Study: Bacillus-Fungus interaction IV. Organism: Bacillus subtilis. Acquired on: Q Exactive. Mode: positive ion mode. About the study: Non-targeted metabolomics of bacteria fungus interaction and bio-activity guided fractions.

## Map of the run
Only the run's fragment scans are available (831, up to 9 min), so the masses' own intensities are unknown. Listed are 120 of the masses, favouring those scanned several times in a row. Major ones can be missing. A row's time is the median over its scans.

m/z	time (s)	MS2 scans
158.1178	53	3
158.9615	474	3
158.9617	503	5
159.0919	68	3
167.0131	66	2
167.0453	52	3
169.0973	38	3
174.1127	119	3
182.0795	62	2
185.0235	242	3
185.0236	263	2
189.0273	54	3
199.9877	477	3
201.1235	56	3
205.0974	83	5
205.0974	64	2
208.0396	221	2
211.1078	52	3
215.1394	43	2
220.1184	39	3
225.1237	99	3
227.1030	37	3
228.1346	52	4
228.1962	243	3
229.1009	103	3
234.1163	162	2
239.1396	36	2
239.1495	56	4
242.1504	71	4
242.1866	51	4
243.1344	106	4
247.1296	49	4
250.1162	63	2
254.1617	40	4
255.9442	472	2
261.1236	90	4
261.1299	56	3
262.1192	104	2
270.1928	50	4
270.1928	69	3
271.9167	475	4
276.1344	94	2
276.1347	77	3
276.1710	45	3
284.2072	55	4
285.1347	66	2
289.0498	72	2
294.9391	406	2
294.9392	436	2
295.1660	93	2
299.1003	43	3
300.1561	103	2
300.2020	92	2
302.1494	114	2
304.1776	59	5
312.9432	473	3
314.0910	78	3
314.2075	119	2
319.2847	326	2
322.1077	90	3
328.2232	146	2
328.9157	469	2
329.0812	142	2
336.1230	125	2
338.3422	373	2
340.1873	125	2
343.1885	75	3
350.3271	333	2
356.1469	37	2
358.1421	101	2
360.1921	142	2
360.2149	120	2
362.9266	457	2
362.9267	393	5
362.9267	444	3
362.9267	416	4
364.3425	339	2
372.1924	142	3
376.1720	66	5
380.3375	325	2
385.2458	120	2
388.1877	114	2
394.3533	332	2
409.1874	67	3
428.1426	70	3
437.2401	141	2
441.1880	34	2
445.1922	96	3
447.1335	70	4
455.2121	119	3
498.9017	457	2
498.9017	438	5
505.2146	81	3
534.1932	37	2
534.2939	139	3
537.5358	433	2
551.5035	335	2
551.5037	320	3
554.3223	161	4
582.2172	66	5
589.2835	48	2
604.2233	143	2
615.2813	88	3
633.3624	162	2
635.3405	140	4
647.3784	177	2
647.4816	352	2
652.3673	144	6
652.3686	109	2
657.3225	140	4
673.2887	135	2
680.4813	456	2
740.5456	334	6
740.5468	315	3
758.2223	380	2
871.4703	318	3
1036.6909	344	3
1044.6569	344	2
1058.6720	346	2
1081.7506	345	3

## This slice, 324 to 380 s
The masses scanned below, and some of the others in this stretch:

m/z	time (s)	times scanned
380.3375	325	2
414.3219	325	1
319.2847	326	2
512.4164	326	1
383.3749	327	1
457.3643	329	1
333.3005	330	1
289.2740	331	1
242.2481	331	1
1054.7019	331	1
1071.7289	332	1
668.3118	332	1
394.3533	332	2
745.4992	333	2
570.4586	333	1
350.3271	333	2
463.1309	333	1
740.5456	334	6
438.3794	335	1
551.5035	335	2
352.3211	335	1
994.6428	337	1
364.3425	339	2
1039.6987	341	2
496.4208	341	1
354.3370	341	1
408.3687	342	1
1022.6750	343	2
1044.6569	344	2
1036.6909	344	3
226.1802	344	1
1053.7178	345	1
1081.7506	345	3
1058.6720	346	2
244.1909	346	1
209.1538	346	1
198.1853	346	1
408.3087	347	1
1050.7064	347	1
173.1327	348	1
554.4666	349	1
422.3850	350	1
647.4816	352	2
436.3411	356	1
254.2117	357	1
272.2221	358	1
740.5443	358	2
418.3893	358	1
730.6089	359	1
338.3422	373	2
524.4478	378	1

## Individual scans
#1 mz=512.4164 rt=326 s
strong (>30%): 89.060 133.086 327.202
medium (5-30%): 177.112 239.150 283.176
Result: Likely formula C26H54O8 ([M+NH4]+, ion C26H58NO8+). Likely class: Organooxygen compounds.
Peak formulas, by exact mass:
327.202 C14H31O8+
283.176 C12H27O7+
239.150 C10H23O6+
177.112 C8H17O4+
133.086 C6H13O3+
89.060 C4H9O2+

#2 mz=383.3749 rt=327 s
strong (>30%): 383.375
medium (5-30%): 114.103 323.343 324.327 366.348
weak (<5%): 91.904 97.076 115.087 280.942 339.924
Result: Likely formula C22H46N4O ([M+H]+, ion C22H47N4O+).
Possible structures for C22H46N4O [M+H]+ (probability):
CCCCCCCCCCCCCCCCC(=O)NCCCCNC(=N)N (in silico) 0.15
something else 0.85
Peak formulas, by exact mass:
383.375 C22H47N4O+ (precursor)
366.348 C22H44N3O+ loss of NH3
324.327 C21H42NO+ loss of CH5N3
323.343 C21H43N2+ loss of CH4N2O
115.087 C5H11N2O+
114.103 C5H12N3+
97.076 C5H9N2+

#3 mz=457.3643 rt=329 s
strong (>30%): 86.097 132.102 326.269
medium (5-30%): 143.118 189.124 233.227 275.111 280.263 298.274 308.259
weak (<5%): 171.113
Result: Likely formula C25H48N2O5 ([M+H]+, ion C25H49N2O5+). Likely class: Carboxylic acids and derivatives.
Peak formulas, by exact mass:
326.269 C19H36NO3+
308.259 C19H34NO2+
298.274 C18H36NO2+
280.263 C18H34NO+
233.227 C17H29+
189.124 C8H17N2O3+
171.113 C8H15N2O2+
143.118 C7H15N2O+
132.102 C6H14NO2+
86.097 C5H12N+

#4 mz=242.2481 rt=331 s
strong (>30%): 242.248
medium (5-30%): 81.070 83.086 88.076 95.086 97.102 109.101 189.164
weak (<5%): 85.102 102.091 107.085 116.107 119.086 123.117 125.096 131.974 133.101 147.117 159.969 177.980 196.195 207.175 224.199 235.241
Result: Likely formula C15H31NO ([M+H]+, ion C15H32NO+).
Peak formulas, by exact mass:
242.248 C15H32NO+ (precursor)
125.096 C8H13O+
123.117 C9H15+
116.107 C6H14NO+
109.101 C8H13+
107.085 C8H11+
102.091 C5H12NO+
97.102 C7H13+
95.086 C7H11+
88.076 C4H10NO+
85.102 C6H13+
83.086 C6H11+
81.070 C6H9+

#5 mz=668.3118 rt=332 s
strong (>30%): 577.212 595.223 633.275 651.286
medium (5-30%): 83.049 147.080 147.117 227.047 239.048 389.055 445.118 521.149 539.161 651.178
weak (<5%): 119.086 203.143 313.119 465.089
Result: Precursor loses NH3 to 651.286, H2O + NH3 to 633.275. Small ions: 147.117 C11H15+, 83.049 C5H7O+.

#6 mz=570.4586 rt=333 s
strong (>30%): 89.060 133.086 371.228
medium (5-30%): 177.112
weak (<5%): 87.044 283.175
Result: Likely formula C29H60O9 ([M+NH4]+, ion C29H64NO9+). Likely class: Organooxygen compounds.
Possible structures for C29H60O9 [M+NH4]+ (probability):
CCCCCCCCCCCC(C)OCCOCCOCCOCCOCCOCCOCCOCCO 0.26
CCCCCCCCCCCCCOCCOCCOCCOCCOCCOCCOCCOCCO 0.14
CCCCCCCCCCC(CC)OCCOCCOCCOCCOCCOCCOCCOCCO (in silico) 0.04
CCCCCCC(CCCCCC)OCCOCCOCCOCCOCCOCCOCCOCCO (in silico) 0.03
something else 0.53
Peak formulas, by exact mass:
371.228 C16H35O9+
283.175 C12H27O7+
177.112 C8H17O4+
133.086 C6H13O3+
89.060 C4H9O2+
87.044 C4H7O2+

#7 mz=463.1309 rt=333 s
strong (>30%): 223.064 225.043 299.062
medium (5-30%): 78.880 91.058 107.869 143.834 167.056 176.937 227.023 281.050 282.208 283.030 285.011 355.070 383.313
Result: Likely siloxane background ion.

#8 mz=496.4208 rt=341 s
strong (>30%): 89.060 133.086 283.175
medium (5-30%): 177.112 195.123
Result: Likely formula C26H54O7 ([M+NH4]+, ion C26H58NO7+). Likely class: Organooxygen compounds.
Peak formulas, by exact mass:
283.175 C12H27O7+
195.123 C8H19O5+

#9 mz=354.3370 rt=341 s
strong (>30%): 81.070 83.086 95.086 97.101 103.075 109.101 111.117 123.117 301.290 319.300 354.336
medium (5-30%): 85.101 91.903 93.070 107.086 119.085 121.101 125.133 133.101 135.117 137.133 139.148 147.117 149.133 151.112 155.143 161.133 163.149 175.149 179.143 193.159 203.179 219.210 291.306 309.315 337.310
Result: Composition C22H44NO2+; not identified further.
Peak formulas, by exact mass:
354.336 C22H44NO2+ (precursor)
337.310 C22H41O2+ loss of NH3
319.300 C22H39O+ loss of H2O + NH3
309.315 C21H41O+ loss of CH3NO
301.290 C22H37+ loss of 2 H2O + NH3
291.306 C21H39+ loss of CH5NO2
193.159 C13H21O+
179.143 C12H19O+
175.149 C13H19+
163.149 C12H19+
161.133 C12H17+
155.143 C10H19O+
151.112 C10H15O+
149.133 C11H17+
147.117 C11H15+
139.148 C10H19+
137.133 C10H17+
135.117 C10H15+
133.101 C10H13+
125.133 C9H17+
123.117 C9H15+
121.101 C9H13+
119.085 C9H11+
111.117 C8H15+
109.101 C8H13+
107.086 C8H11+
103.075 C5H11O2+
97.101 C7H13+
95.086 C7H11+
93.070 C7H9+
85.101 C6H13+
83.086 C6H11+
81.070 C6H9+

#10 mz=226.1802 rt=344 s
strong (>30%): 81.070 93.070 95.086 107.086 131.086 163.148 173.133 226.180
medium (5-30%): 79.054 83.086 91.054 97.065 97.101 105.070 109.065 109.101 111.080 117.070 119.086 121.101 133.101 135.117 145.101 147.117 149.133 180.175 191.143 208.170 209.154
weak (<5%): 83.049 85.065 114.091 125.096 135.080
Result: Composition C13H24NO2+; not identified further.
Peak formulas, by exact mass:
226.180 C13H24NO2+ (precursor)
209.154 C13H21O2+ loss of NH3
208.170 C13H22NO+ loss of H2O
191.143 C13H19O+ loss of H2O + NH3
180.175 C12H22N+ loss of CH2O2
173.133 C13H17+ loss of 2 H2O + NH3
163.148 C12H19+ loss of CH5NO2
149.133 C11H17+ loss of C2H7NO2
147.117 C11H15+
145.101 C11H13+
135.117 C10H15+ loss of C3H9NO2
133.101 C10H13+
131.086 C10H11+
125.096 C8H13O+
121.101 C9H13+
119.086 C9H11+
117.070 C9H9+
114.091 C6H12NO+
111.080 C7H11O+
109.101 C8H13+
109.065 C7H9O+
107.086 C8H11+
105.070 C8H9+
97.101 C7H13+
97.065 C6H9O+
95.086 C7H11+
93.070 C7H9+
91.054 C7H7+
85.065 C5H9O+
83.086 C6H11+
83.049 C5H7O+
81.070 C6H9+
79.054 C6H7+

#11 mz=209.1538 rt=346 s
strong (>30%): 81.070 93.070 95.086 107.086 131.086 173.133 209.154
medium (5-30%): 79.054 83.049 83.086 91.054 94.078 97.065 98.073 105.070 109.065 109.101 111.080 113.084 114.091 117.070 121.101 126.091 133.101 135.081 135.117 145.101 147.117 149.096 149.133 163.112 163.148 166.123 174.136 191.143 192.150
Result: Composition C13H21O2+; not identified further.
Peak formulas, by exact mass:
209.154 C13H21O2+ (precursor)
191.143 C13H19O+ loss of H2O
173.133 C13H17+ loss of 2 H2O
163.148 C12H19+ loss of CH2O2
163.112 C11H15O+ loss of C2H6O
149.133 C11H17+ loss of C2H4O2
149.096 C10H13O+ loss of C3H8O
147.117 C11H15+ loss of C2H6O2
145.101 C11H13+
135.117 C10H15+ loss of C3H6O2
135.081 C9H11O+ loss of C4H10O
133.101 C10H13+ loss of C3H8O2
131.086 C10H11+
121.101 C9H13+ loss of C4H8O2
111.080 C7H11O+ loss of C6H10O
109.101 C8H13+
109.065 C7H9O+
107.086 C8H11+
105.070 C8H9+
97.065 C6H9O+
95.086 C7H11+
93.070 C7H9+
91.054 C7H7+
83.086 C6H11+
83.049 C5H7O+
81.070 C6H9+
79.054 C6H7+

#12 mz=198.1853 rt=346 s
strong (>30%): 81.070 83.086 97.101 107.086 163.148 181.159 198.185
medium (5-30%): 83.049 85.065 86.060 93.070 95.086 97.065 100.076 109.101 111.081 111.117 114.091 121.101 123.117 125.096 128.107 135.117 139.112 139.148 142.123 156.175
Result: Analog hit: 3-hydroxylauric acid | CCCCCCCCCC(O)CC(=O)O | [M+H-H2O]+ | delta -0.9840 | +HN -O. 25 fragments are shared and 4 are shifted. Ion formula C12H24NO+. Most simply O replaced by NH (such as acid to amide), position undetermined.
Peak formulas, by exact mass:
198.185 C12H24NO+ (precursor)
181.159 C12H21O+ loss of NH3
163.148 C12H19+ loss of H2O + NH3
142.123 C8H16NO+ loss of C4H8
139.148 C10H19+ loss of C2H5NO
139.112 C9H15O+ loss of C3H9N
135.117 C10H15+
128.107 C7H14NO+ loss of C5H10
125.096 C8H13O+ loss of C4H11N
123.117 C9H15+ loss of C3H9NO
121.101 C9H13+
114.091 C6H12NO+ loss of C6H12
111.117 C8H15+ loss of C4H9NO
111.081 C7H11O+ loss of C5H13N
109.101 C8H13+ loss of C4H11NO
107.086 C8H11+
100.076 C5H10NO+ loss of C7H14
97.101 C7H13+
97.065 C6H9O+
95.086 C7H11+
93.070 C7H9+
86.060 C4H8NO+
85.065 C5H9O+
83.086 C6H11+
83.049 C5H7O+
81.070 C6H9+

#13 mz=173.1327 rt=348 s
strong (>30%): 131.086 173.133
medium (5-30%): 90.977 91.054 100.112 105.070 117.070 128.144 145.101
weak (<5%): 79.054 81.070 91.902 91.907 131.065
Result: Composition C13H17+; not identified further.
Peak formulas, by exact mass:
173.133 C13H17+ (precursor)
145.101 C11H13+ loss of C2H4
131.086 C10H11+ loss of C3H6
117.070 C9H9+ loss of C4H8
105.070 C8H9+ loss of C5H8
91.054 C7H7+ loss of C6H10
81.070 C6H9+ loss of C7H8
79.054 C6H7+ loss of C7H10

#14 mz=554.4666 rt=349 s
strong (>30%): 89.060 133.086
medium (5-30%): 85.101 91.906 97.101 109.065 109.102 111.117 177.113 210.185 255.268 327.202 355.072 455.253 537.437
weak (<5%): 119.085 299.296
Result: Tentatively CCCCCCCCCCCCCCCOCCOCCOCCOCCOCCOCCOCCO or a related isomer (C29H60O8, [M+NH4]+). Likely class: Organooxygen compounds.
Possible structures for C29H60O8 [M+NH4]+ (probability):
CCCCCCCCCCCCCCCOCCOCCOCCOCCOCCOCCOCCO 0.42
something else 0.58
Peak formulas, by exact mass:
537.437 C29H61O8+ loss of NH3
327.202 C14H31O8+
299.296 C19H39O2+
255.268 C17H35O+
210.185 C13H24NO+
119.085 C9H11+
111.117 C8H15+
109.102 C8H13+
109.065 C7H9O+
97.101 C7H13+
85.101 C6H13+

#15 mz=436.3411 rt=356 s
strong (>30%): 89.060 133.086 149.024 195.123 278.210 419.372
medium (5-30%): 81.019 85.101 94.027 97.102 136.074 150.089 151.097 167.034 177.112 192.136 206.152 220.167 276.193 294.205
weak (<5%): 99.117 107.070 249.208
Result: Best ion formula, uncertain: C24H47NNaO4+.
Peak formulas, by exact mass:
294.205 C15H29NNaO3+
278.210 C15H29NNaO2+
276.193 C15H27NNaO2+
220.167 C12H23NNaO+
206.152 C11H21NNaO+
192.136 C10H19NNaO+
151.097 C6H15O4+
150.089 C7H13NNaO+
136.074 C6H11NNaO+
107.070 C4H11O3+
99.117 C7H15+
97.102 C7H13+
94.027 C3H5NNaO+
85.101 C6H13+

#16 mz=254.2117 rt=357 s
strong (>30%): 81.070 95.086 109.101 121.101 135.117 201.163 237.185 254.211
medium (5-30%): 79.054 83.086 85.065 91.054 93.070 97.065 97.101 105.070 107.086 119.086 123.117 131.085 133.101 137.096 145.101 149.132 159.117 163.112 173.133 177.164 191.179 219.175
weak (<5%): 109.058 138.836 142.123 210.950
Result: Composition C15H28NO2+; not identified further.
Peak formulas, by exact mass:
254.211 C15H28NO2+ (precursor)
237.185 C15H25O2+ loss of NH3
219.175 C15H23O+ loss of H2O + NH3
201.163 C15H21+ loss of 2 H2O + NH3
191.179 C14H23+ loss of CH5NO2
177.164 C13H21+ loss of C2H7NO2
173.133 C13H17+
159.117 C12H15+
149.132 C11H17+
142.123 C8H16NO+
137.096 C9H13O+
135.117 C10H15+
133.101 C10H13+
131.085 C10H11+
123.117 C9H15+
121.101 C9H13+
119.086 C9H11+
109.101 C8H13+
107.086 C8H11+
105.070 C8H9+
97.101 C7H13+
97.065 C6H9O+
95.086 C7H11+
93.070 C7H9+
91.054 C7H7+
85.065 C5H9O+
83.086 C6H11+
81.070 C6H9+
79.054 C6H7+

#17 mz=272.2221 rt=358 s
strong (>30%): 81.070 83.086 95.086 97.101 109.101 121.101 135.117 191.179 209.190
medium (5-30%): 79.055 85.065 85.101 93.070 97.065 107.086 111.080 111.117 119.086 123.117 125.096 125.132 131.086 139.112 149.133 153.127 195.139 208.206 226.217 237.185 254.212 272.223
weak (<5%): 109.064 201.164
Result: Composition C15H30NO3+; not identified further.
Peak formulas, by exact mass:
272.223 C15H30NO3+ (precursor)
254.212 C15H28NO2+ loss of H2O
237.185 C15H25O2+ loss of H2O + NH3
226.217 C14H28NO+ loss of CH2O2
209.190 C14H25O+ loss of CH5NO2
208.206 C14H26N+ loss of CH2O2 + H2O
201.164 C15H21+
195.139 C12H19O2+
191.179 C14H23+
153.127 C10H17O+
149.133 C11H17+
139.112 C9H15O+
135.117 C10H15+
131.086 C10H11+
125.132 C9H17+
125.096 C8H13O+
123.117 C9H15+
121.101 C9H13+
119.086 C9H11+
111.117 C8H15+
111.080 C7H11O+
109.101 C8H13+
109.064 C7H9O+
107.086 C8H11+
97.101 C7H13+
97.065 C6H9O+
95.086 C7H11+
93.070 C7H9+
85.101 C6H13+
85.065 C5H9O+
83.086 C6H11+
81.070 C6H9+
79.055 C6H7+

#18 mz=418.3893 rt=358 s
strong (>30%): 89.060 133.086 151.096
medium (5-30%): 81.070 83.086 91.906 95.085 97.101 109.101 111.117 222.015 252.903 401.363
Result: Likely formula C24H48O4 ([M+NH4]+, ion C24H52NO4+). Likely class: Organooxygen compounds.
Possible structures for C24H48O4 [M+NH4]+ (probability):
2-[2-[2-[(Z)-octadec-9-enoxy]ethoxy]ethoxy]ethanol, CCCCCCCCC=CCCCCCCCCOCCOCCOCCO 0.44
something else 0.56
Peak formulas, by exact mass:
401.363 C24H49O4+ loss of NH3
151.096 C6H15O4+
111.117 C8H15+
109.101 C8H13+
97.101 C7H13+
95.085 C7H11+
83.086 C6H11+
81.070 C6H9+

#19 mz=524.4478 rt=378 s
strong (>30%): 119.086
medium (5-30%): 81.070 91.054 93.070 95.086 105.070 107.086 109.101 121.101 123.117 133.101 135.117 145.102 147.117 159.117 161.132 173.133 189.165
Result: Best ion formula, uncertain: C35H58NO2+.
Peak formulas, by exact mass:
189.165 C14H21+
173.133 C13H17+
161.132 C12H17+
159.117 C12H15+
147.117 C11H15+
145.102 C11H13+
135.117 C10H15+
133.101 C10H13+
123.117 C9H15+
121.101 C9H13+
119.086 C9H11+
109.101 C8H13+
107.086 C8H11+
105.070 C8H9+
95.086 C7H11+
93.070 C7H9+
91.054 C7H7+
81.070 C6H9+

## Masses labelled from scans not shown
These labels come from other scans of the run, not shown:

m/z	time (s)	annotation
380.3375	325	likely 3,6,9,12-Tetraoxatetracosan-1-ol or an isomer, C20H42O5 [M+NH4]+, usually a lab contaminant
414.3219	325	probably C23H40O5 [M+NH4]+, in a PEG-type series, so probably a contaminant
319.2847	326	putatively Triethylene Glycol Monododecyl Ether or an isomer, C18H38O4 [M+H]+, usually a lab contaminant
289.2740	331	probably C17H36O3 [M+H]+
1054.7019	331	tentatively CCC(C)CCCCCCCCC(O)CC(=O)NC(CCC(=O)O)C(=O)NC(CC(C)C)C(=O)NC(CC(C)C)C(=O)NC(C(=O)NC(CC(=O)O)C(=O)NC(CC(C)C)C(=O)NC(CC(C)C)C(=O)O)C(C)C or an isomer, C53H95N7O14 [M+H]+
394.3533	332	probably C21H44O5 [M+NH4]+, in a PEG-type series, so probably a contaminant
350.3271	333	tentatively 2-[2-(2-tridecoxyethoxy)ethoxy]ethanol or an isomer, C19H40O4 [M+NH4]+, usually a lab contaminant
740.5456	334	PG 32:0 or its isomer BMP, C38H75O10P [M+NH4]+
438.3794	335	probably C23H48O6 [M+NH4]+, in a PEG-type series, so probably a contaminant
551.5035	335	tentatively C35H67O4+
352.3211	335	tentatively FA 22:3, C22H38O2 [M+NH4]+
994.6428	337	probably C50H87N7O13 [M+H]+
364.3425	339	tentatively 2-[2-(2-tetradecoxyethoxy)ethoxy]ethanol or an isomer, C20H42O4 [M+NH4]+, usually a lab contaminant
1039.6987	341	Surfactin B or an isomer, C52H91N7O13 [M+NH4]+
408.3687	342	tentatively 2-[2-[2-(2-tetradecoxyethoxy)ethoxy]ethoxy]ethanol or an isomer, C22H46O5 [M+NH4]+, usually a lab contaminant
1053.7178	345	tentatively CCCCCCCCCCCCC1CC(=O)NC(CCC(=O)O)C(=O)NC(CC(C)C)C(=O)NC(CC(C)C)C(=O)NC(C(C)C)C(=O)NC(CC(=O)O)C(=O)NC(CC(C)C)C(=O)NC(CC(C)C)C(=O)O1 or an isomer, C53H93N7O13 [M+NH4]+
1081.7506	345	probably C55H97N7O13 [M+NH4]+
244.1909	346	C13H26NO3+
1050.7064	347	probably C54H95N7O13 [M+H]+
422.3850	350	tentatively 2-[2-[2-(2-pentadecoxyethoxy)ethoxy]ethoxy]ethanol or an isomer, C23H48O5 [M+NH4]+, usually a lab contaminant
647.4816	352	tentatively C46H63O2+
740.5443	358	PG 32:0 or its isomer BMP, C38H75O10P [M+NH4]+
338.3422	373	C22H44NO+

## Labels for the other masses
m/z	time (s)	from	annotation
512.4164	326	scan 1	probably C26H54O8 [M+NH4]+, in a PEG-type series, so probably a contaminant
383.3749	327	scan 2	probably C22H46N4O [M+H]+
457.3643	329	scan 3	probably C25H48N2O5 [M+H]+
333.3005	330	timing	probably [M+H]+ of the molecule that gives 350.3271 (tentatively 2-[2-(2-tridecoxyethoxy)ethoxy]ethanol or an isomer), usually a lab contaminant
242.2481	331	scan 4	probably C15H31NO [M+H]+
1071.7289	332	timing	probably [M+NH4]+ of the molecule that gives 1054.7019 (C53H95N7O14)
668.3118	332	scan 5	unknown
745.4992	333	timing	probably [M+Na]+ of the molecule that gives 740.5456 (PG 32:0 or its isomer BMP)
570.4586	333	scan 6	probably C29H60O9 [M+NH4]+, in a PEG-type series, so probably a contaminant
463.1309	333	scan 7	probably a siloxane background ion
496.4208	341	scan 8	probably C26H54O7 [M+NH4]+, in a PEG-type series, so probably a contaminant
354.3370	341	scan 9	C22H44NO2+
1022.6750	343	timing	probably [M+H]+ of the molecule that gives 1039.6987 (Surfactin B or an isomer)
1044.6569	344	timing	probably [M+Na]+ of the molecule that gives 1039.6987 (Surfactin B or an isomer)
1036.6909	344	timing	probably [M+H]+ of the molecule that gives 1053.7178 (C53H93N7O13)
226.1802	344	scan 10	C13H24NO2+
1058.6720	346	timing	probably [M+Na]+ of the molecule that gives 1053.7178 (C53H93N7O13)
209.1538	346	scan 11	C13H21O2+
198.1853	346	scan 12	C12H24NO+
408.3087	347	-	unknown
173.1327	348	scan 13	C13H17+
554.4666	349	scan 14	tentatively CCCCCCCCCCCCCCCOCCOCCOCCOCCOCCOCCOCCO or an isomer, C29H60O8 [M+NH4]+, usually a lab contaminant
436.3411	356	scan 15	tentatively C24H47NNaO4+
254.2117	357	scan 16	C15H28NO2+
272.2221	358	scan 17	C15H30NO3+
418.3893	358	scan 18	probably C24H48O4 [M+NH4]+
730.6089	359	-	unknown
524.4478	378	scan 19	tentatively C35H58NO2+

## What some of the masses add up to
- At 331 s, 2 masses probably come from one molecule, tentatively CCC(C)CCCCCCCCC(O)CC(=O)NC(CCC(=O)O)C(=O)NC(CC(C)C)C(=O)NC(CC(C)C)C(=O)NC(C(=O)NC(CC(=O)O)C(=O)NC(CC(C)C)C(=O)NC(CC(C)C)C(=O)O)C(C)C or an isomer (C53H95N7O14): 1054.7019 [M+H]+ and 1071.7289 [M+NH4]+.
- At 333 s, 2 masses probably come from one molecule, tentatively 2-[2-(2-tridecoxyethoxy)ethoxy]ethanol or an isomer (C19H40O4), usually a lab contaminant: 350.3271 [M+NH4]+ and 333.3005 [M+H]+.
- At 334 s, 2 masses probably come from one molecule, PG 32:0 or its isomer BMP (C38H75O10P): 740.5456 [M+NH4]+ and 745.4992 [M+Na]+.
- At 341 s, 3 masses probably come from one molecule, Surfactin B or an isomer (C52H91N7O13): 1039.6987 [M+NH4]+, 1022.6750 [M+H]+ and 1044.6569 [M+Na]+.
- At 345 s, 3 masses probably come from one molecule, tentatively CCCCCCCCCCCCC1CC(=O)NC(CCC(=O)O)C(=O)NC(CC(C)C)C(=O)NC(CC(C)C)C(=O)NC(C(C)C)C(=O)NC(CC(=O)O)C(=O)NC(CC(C)C)C(=O)NC(CC(C)C)C(=O)O1 or an isomer (C53H93N7O13): 1053.7178 [M+NH4]+, 1036.6909 [M+H]+ and 1058.6720 [M+Na]+.